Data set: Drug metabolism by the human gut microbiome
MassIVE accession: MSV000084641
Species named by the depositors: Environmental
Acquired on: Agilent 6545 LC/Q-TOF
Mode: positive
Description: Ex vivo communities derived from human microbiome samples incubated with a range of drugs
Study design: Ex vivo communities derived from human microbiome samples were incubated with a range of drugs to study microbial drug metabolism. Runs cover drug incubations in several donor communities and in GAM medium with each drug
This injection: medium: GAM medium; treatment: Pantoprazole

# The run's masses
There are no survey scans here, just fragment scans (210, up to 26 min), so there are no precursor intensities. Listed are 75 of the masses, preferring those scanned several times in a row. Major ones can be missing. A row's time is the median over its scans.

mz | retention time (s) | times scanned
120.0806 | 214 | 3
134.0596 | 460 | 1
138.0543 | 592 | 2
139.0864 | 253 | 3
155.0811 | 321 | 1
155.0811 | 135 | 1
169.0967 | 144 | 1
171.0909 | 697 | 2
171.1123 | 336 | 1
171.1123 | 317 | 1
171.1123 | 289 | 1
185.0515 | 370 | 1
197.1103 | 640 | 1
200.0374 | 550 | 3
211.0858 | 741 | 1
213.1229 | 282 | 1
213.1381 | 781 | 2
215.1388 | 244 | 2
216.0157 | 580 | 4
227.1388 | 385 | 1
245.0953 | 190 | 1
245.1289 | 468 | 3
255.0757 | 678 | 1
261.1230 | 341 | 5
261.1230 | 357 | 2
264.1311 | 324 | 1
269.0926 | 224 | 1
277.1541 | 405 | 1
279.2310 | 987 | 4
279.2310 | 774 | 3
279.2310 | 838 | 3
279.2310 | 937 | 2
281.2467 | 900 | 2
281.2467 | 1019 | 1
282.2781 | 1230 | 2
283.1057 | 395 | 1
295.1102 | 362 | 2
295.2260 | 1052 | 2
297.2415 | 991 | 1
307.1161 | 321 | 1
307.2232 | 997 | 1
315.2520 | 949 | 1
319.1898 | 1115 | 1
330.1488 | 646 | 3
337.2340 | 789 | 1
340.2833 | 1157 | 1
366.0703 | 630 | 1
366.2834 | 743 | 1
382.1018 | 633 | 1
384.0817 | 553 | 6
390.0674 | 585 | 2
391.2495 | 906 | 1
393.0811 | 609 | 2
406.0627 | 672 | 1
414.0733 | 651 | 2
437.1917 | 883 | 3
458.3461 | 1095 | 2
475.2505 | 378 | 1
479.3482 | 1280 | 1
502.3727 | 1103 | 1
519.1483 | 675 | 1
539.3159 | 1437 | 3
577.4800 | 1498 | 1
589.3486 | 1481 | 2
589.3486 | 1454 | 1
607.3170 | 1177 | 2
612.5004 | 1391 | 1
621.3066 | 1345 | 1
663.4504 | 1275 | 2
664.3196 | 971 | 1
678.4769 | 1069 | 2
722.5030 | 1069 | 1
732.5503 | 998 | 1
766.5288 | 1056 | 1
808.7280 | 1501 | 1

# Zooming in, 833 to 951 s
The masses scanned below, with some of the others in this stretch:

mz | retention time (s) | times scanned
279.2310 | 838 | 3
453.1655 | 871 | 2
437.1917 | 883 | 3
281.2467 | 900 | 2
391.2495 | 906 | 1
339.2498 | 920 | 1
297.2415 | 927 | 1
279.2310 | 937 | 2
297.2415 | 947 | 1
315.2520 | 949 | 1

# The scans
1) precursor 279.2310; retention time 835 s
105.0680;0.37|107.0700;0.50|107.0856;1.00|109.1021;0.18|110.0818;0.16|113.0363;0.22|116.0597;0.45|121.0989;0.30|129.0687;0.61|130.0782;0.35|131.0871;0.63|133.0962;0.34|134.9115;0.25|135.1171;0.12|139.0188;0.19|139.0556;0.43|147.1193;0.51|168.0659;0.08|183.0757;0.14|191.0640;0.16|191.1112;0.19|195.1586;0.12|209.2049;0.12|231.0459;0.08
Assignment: Ion formula probably C18H31O2+. Some main peaks are unassigned, so the spectrum may be mixed.

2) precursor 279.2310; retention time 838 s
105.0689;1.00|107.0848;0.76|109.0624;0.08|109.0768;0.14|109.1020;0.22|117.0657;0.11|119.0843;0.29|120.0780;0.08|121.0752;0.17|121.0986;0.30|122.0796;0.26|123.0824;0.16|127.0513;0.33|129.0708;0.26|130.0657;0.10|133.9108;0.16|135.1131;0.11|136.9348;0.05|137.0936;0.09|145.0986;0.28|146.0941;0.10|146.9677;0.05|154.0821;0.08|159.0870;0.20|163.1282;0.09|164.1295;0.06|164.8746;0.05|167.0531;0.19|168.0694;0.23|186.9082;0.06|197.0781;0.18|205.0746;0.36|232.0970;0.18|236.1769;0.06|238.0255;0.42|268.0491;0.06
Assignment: Ion formula probably C18H31O2+. Some main peaks are unassigned, so the spectrum may be mixed.

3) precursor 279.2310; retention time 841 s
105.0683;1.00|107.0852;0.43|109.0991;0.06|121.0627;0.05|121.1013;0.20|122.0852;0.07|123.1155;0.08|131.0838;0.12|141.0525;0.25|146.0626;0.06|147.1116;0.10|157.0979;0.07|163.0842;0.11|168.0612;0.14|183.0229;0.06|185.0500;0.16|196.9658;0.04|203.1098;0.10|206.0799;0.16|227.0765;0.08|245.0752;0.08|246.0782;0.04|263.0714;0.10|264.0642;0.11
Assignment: Ion formula probably C18H31O2+.
Fragment ions: m/z 105.0683 C8H9+; m/z 107.0852 C8H11+; m/z 121.1013 C9H13+; m/z 123.1155 C9H15+; m/z 131.0838 C10H11+

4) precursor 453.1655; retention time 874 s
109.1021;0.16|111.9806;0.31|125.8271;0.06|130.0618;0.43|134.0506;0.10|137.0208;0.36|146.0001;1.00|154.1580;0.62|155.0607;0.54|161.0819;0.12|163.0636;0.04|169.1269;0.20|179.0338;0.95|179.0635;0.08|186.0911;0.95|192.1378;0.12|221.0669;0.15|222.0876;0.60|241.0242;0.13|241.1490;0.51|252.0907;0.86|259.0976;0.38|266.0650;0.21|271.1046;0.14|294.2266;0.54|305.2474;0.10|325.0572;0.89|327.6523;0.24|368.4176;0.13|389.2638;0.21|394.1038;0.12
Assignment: Low-mass fragments fit 154.1580 C10H20N+, 109.1021 C8H13+.

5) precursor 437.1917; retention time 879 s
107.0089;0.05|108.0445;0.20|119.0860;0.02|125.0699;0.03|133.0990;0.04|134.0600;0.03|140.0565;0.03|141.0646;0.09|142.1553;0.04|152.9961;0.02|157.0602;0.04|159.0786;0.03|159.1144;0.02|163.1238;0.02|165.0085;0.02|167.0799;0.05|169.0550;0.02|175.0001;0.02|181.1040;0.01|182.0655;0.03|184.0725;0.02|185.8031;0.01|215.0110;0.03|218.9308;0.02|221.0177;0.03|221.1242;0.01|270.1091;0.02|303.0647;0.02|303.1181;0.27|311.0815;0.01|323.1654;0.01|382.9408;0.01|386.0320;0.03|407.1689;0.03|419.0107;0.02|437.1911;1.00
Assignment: Ion formula probably C24H30NaO6+. A better scan would help confirm this.

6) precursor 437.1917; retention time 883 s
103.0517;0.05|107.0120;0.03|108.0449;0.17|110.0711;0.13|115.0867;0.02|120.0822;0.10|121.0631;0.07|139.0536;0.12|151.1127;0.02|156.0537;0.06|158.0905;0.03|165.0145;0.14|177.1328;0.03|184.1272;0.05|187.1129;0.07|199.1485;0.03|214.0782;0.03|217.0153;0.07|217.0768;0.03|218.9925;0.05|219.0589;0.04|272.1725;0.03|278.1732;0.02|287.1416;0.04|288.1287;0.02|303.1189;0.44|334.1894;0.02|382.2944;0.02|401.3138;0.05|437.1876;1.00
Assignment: Low-mass fragments fit 115.0867 C5H11N2O+, 108.0449 C6H6NO+.

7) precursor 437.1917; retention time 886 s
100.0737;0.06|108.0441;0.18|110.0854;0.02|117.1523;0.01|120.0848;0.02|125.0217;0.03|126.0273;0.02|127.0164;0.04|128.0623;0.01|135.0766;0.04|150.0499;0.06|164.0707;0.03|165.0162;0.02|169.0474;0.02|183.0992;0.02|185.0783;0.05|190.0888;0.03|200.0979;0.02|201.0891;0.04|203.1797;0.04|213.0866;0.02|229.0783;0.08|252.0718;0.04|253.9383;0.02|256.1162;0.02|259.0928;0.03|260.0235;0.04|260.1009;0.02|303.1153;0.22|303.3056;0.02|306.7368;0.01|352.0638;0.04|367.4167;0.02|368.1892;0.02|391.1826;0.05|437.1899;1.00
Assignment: Ion formula probably C24H30NaO6+. A better scan would help confirm this.

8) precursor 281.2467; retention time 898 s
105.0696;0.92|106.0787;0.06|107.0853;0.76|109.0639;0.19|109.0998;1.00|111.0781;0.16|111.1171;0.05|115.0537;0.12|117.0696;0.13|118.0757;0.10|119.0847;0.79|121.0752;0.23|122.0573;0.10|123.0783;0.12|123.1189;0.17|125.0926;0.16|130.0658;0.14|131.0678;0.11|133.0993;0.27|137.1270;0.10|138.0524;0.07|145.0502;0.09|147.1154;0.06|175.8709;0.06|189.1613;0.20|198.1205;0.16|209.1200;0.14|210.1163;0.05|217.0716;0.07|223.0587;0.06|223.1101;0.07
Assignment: C18H33O2+; most likely C18H32O2 as [M+H]+. No structure assigned.
Fragment ions: m/z 105.0696 C8H9+; m/z 107.0853 C8H11+; m/z 109.0639 C7H9O+; m/z 109.0998 C8H13+; m/z 111.1171 C8H15+; m/z 117.0696 C9H9+; m/z 119.0847 C9H11+; m/z 133.0993 C10H13+; m/z 147.1154 C11H15+

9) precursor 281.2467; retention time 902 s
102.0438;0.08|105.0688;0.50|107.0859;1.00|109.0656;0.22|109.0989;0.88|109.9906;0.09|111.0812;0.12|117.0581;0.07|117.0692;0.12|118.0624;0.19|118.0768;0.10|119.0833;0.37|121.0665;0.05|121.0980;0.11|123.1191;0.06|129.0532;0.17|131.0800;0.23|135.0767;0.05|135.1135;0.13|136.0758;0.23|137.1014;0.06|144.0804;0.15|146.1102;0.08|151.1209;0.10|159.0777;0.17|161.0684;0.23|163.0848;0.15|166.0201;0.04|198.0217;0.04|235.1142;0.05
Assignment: C18H33O2+; most likely C18H32O2 as [M+H]+. No structure assigned. Some main peaks are unassigned, so the spectrum may be mixed.

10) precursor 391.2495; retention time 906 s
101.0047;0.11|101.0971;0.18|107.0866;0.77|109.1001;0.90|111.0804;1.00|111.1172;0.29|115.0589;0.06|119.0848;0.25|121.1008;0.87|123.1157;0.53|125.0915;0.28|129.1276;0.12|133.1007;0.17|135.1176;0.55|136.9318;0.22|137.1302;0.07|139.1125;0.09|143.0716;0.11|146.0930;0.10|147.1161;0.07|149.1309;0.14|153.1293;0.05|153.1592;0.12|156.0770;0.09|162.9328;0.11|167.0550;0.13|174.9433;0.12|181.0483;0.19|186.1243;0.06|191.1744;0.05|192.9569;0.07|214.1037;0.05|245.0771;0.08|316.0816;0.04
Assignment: Ion formula probably C20H39O5S+.
Fragment ions: m/z 101.0047 C4H5OS+; m/z 101.0971 C6H13O+; m/z 109.1001 C8H13+; m/z 111.0804 C7H11O+; m/z 111.1172 C8H15+; m/z 119.0848 C9H11+; m/z 121.1008 C9H13+; m/z 123.1157 C9H15+; m/z 129.1276 C8H17O+; m/z 133.1007 C10H13+; m/z 135.1176 C10H15+; m/z 139.1125 C9H15O+; m/z 147.1161 C11H15+; m/z 149.1309 C11H17+

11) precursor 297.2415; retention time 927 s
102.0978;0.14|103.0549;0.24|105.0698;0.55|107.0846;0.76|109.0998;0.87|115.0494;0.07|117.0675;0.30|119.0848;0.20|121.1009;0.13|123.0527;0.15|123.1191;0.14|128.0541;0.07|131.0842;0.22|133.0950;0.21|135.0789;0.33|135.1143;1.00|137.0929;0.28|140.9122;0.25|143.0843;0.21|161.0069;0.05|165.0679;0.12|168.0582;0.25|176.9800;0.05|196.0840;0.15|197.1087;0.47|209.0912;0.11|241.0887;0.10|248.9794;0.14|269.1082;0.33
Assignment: Ion formula probably C18H33O3+. Some main peaks are unassigned, so the spectrum may be mixed.

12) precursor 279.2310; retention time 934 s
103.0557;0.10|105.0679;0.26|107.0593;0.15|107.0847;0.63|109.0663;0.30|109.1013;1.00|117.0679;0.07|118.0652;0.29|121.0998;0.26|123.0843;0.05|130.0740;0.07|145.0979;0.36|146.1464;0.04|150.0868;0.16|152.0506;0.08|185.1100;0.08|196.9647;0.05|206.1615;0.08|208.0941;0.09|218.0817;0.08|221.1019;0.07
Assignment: Ion formula probably C18H31O2+.
Fragment ions: m/z 107.0847 C8H11+; m/z 109.1013 C8H13+; m/z 121.0998 C9H13+

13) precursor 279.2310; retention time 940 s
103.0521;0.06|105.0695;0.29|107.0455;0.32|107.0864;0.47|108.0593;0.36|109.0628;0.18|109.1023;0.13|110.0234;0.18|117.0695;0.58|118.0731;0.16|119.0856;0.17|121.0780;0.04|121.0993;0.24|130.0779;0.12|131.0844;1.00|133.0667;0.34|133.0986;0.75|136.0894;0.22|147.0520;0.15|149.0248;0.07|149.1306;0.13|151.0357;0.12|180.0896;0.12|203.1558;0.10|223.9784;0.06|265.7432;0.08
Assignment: Ion formula probably C18H31O2+.

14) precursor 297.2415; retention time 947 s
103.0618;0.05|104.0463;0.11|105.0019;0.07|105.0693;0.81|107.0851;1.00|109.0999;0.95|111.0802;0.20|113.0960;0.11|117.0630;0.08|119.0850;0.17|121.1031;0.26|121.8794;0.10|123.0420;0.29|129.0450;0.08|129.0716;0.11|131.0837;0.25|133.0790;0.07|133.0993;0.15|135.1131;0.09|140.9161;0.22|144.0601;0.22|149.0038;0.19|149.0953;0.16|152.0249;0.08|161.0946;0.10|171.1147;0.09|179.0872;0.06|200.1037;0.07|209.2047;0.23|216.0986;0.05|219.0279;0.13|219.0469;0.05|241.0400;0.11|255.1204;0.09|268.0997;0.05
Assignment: Ion formula probably C18H33O3+.
Fragment ions: m/z 105.0693 C8H9+; m/z 107.0851 C8H11+; m/z 109.0999 C8H13+; m/z 111.0802 C7H11O+; m/z 113.0960 C7H13O+; m/z 119.0850 C9H11+; m/z 131.0837 C10H11+; m/z 133.0993 C10H13+; m/z 149.0953 C10H13O+; m/z 161.0946 C11H13O+

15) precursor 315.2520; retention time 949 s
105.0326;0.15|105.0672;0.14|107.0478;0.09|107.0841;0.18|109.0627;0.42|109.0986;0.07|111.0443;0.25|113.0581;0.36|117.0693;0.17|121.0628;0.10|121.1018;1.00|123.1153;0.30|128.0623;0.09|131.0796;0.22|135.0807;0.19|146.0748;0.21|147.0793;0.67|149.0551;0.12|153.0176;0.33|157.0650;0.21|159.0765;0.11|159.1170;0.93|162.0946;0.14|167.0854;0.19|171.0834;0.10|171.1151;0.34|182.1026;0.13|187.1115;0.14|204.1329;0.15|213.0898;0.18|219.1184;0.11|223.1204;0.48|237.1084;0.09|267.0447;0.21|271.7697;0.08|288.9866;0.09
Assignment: Ion formula probably C18H35O4+.
Fragment ions: m/z 105.0326 C7H5O+; m/z 107.0478 C7H7O+; m/z 107.0841 C8H11+; m/z 111.0443 C6H7O2+; m/z 113.0581 C6H9O2+; m/z 117.0693 C9H9+; m/z 121.1018 C9H13+; m/z 123.1153 C9H15+; m/z 135.0807 C9H11O+; m/z 147.0793 C10H11O+; m/z 159.1170 C12H15+; m/z 171.1151 C13H15+

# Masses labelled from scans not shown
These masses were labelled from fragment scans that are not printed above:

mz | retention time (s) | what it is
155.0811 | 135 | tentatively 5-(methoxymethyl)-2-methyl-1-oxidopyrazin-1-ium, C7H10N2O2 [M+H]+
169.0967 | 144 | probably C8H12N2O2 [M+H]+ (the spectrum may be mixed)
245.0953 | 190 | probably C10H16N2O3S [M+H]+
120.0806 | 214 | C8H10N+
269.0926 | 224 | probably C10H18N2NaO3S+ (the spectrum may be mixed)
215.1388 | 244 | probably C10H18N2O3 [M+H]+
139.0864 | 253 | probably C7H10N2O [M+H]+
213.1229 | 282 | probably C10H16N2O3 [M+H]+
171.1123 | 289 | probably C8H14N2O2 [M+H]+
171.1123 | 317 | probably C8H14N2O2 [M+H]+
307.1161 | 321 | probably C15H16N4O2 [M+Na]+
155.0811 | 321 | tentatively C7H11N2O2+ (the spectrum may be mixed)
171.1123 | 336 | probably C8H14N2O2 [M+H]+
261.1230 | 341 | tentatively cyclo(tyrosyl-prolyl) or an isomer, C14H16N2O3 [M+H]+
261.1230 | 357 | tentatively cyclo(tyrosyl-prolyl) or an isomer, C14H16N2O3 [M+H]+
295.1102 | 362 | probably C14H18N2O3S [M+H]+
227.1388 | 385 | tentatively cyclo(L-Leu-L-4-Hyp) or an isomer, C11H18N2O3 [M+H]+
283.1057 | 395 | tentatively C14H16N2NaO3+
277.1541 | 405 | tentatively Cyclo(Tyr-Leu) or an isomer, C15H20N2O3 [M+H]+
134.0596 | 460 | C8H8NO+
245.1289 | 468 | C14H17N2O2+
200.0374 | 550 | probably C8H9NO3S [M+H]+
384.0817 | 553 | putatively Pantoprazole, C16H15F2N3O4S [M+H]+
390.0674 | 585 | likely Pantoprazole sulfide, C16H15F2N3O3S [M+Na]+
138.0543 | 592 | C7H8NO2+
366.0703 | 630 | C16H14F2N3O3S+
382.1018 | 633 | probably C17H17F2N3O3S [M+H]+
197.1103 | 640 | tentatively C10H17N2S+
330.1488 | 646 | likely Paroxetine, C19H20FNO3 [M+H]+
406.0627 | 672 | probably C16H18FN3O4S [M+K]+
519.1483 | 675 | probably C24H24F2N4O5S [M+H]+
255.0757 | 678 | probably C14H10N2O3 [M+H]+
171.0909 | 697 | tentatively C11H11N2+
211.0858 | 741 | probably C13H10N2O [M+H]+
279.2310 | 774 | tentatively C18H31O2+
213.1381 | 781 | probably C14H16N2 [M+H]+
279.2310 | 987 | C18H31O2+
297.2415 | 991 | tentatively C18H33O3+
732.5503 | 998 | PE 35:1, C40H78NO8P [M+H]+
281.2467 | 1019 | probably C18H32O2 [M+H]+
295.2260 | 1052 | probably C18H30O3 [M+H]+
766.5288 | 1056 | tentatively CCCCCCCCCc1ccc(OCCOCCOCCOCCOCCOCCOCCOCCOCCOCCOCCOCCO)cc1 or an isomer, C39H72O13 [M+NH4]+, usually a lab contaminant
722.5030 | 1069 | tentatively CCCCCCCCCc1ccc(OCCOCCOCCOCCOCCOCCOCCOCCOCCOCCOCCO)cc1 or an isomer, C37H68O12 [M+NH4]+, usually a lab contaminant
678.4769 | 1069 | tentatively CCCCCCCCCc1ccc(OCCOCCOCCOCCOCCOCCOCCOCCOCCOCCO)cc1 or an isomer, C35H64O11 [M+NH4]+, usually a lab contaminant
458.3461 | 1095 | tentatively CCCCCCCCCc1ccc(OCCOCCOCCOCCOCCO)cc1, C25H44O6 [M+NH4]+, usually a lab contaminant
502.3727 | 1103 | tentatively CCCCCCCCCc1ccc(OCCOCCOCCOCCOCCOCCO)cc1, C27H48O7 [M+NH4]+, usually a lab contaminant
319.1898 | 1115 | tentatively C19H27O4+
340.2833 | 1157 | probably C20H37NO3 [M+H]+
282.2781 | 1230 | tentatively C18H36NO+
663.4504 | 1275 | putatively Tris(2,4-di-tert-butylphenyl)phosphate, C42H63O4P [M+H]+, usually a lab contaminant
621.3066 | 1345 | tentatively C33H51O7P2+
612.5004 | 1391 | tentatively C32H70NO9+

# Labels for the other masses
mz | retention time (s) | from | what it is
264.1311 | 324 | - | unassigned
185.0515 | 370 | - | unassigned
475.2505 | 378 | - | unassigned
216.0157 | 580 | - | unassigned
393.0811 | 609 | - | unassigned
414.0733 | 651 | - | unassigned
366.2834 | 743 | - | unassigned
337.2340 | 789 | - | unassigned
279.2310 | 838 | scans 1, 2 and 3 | tentatively C18H31O2+ (the spectrum may be mixed)
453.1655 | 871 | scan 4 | unassigned
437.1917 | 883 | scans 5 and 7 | tentatively C24H30NaO6+
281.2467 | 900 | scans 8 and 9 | probably C18H32O2 [M+H]+
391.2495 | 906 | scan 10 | tentatively C20H39O5S+
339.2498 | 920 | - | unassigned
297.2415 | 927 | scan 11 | tentatively C18H33O3+ (the spectrum may be mixed)
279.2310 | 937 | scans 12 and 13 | tentatively C18H31O2+
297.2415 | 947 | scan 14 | tentatively C18H33O3+
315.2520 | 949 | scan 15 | tentatively C18H35O4+
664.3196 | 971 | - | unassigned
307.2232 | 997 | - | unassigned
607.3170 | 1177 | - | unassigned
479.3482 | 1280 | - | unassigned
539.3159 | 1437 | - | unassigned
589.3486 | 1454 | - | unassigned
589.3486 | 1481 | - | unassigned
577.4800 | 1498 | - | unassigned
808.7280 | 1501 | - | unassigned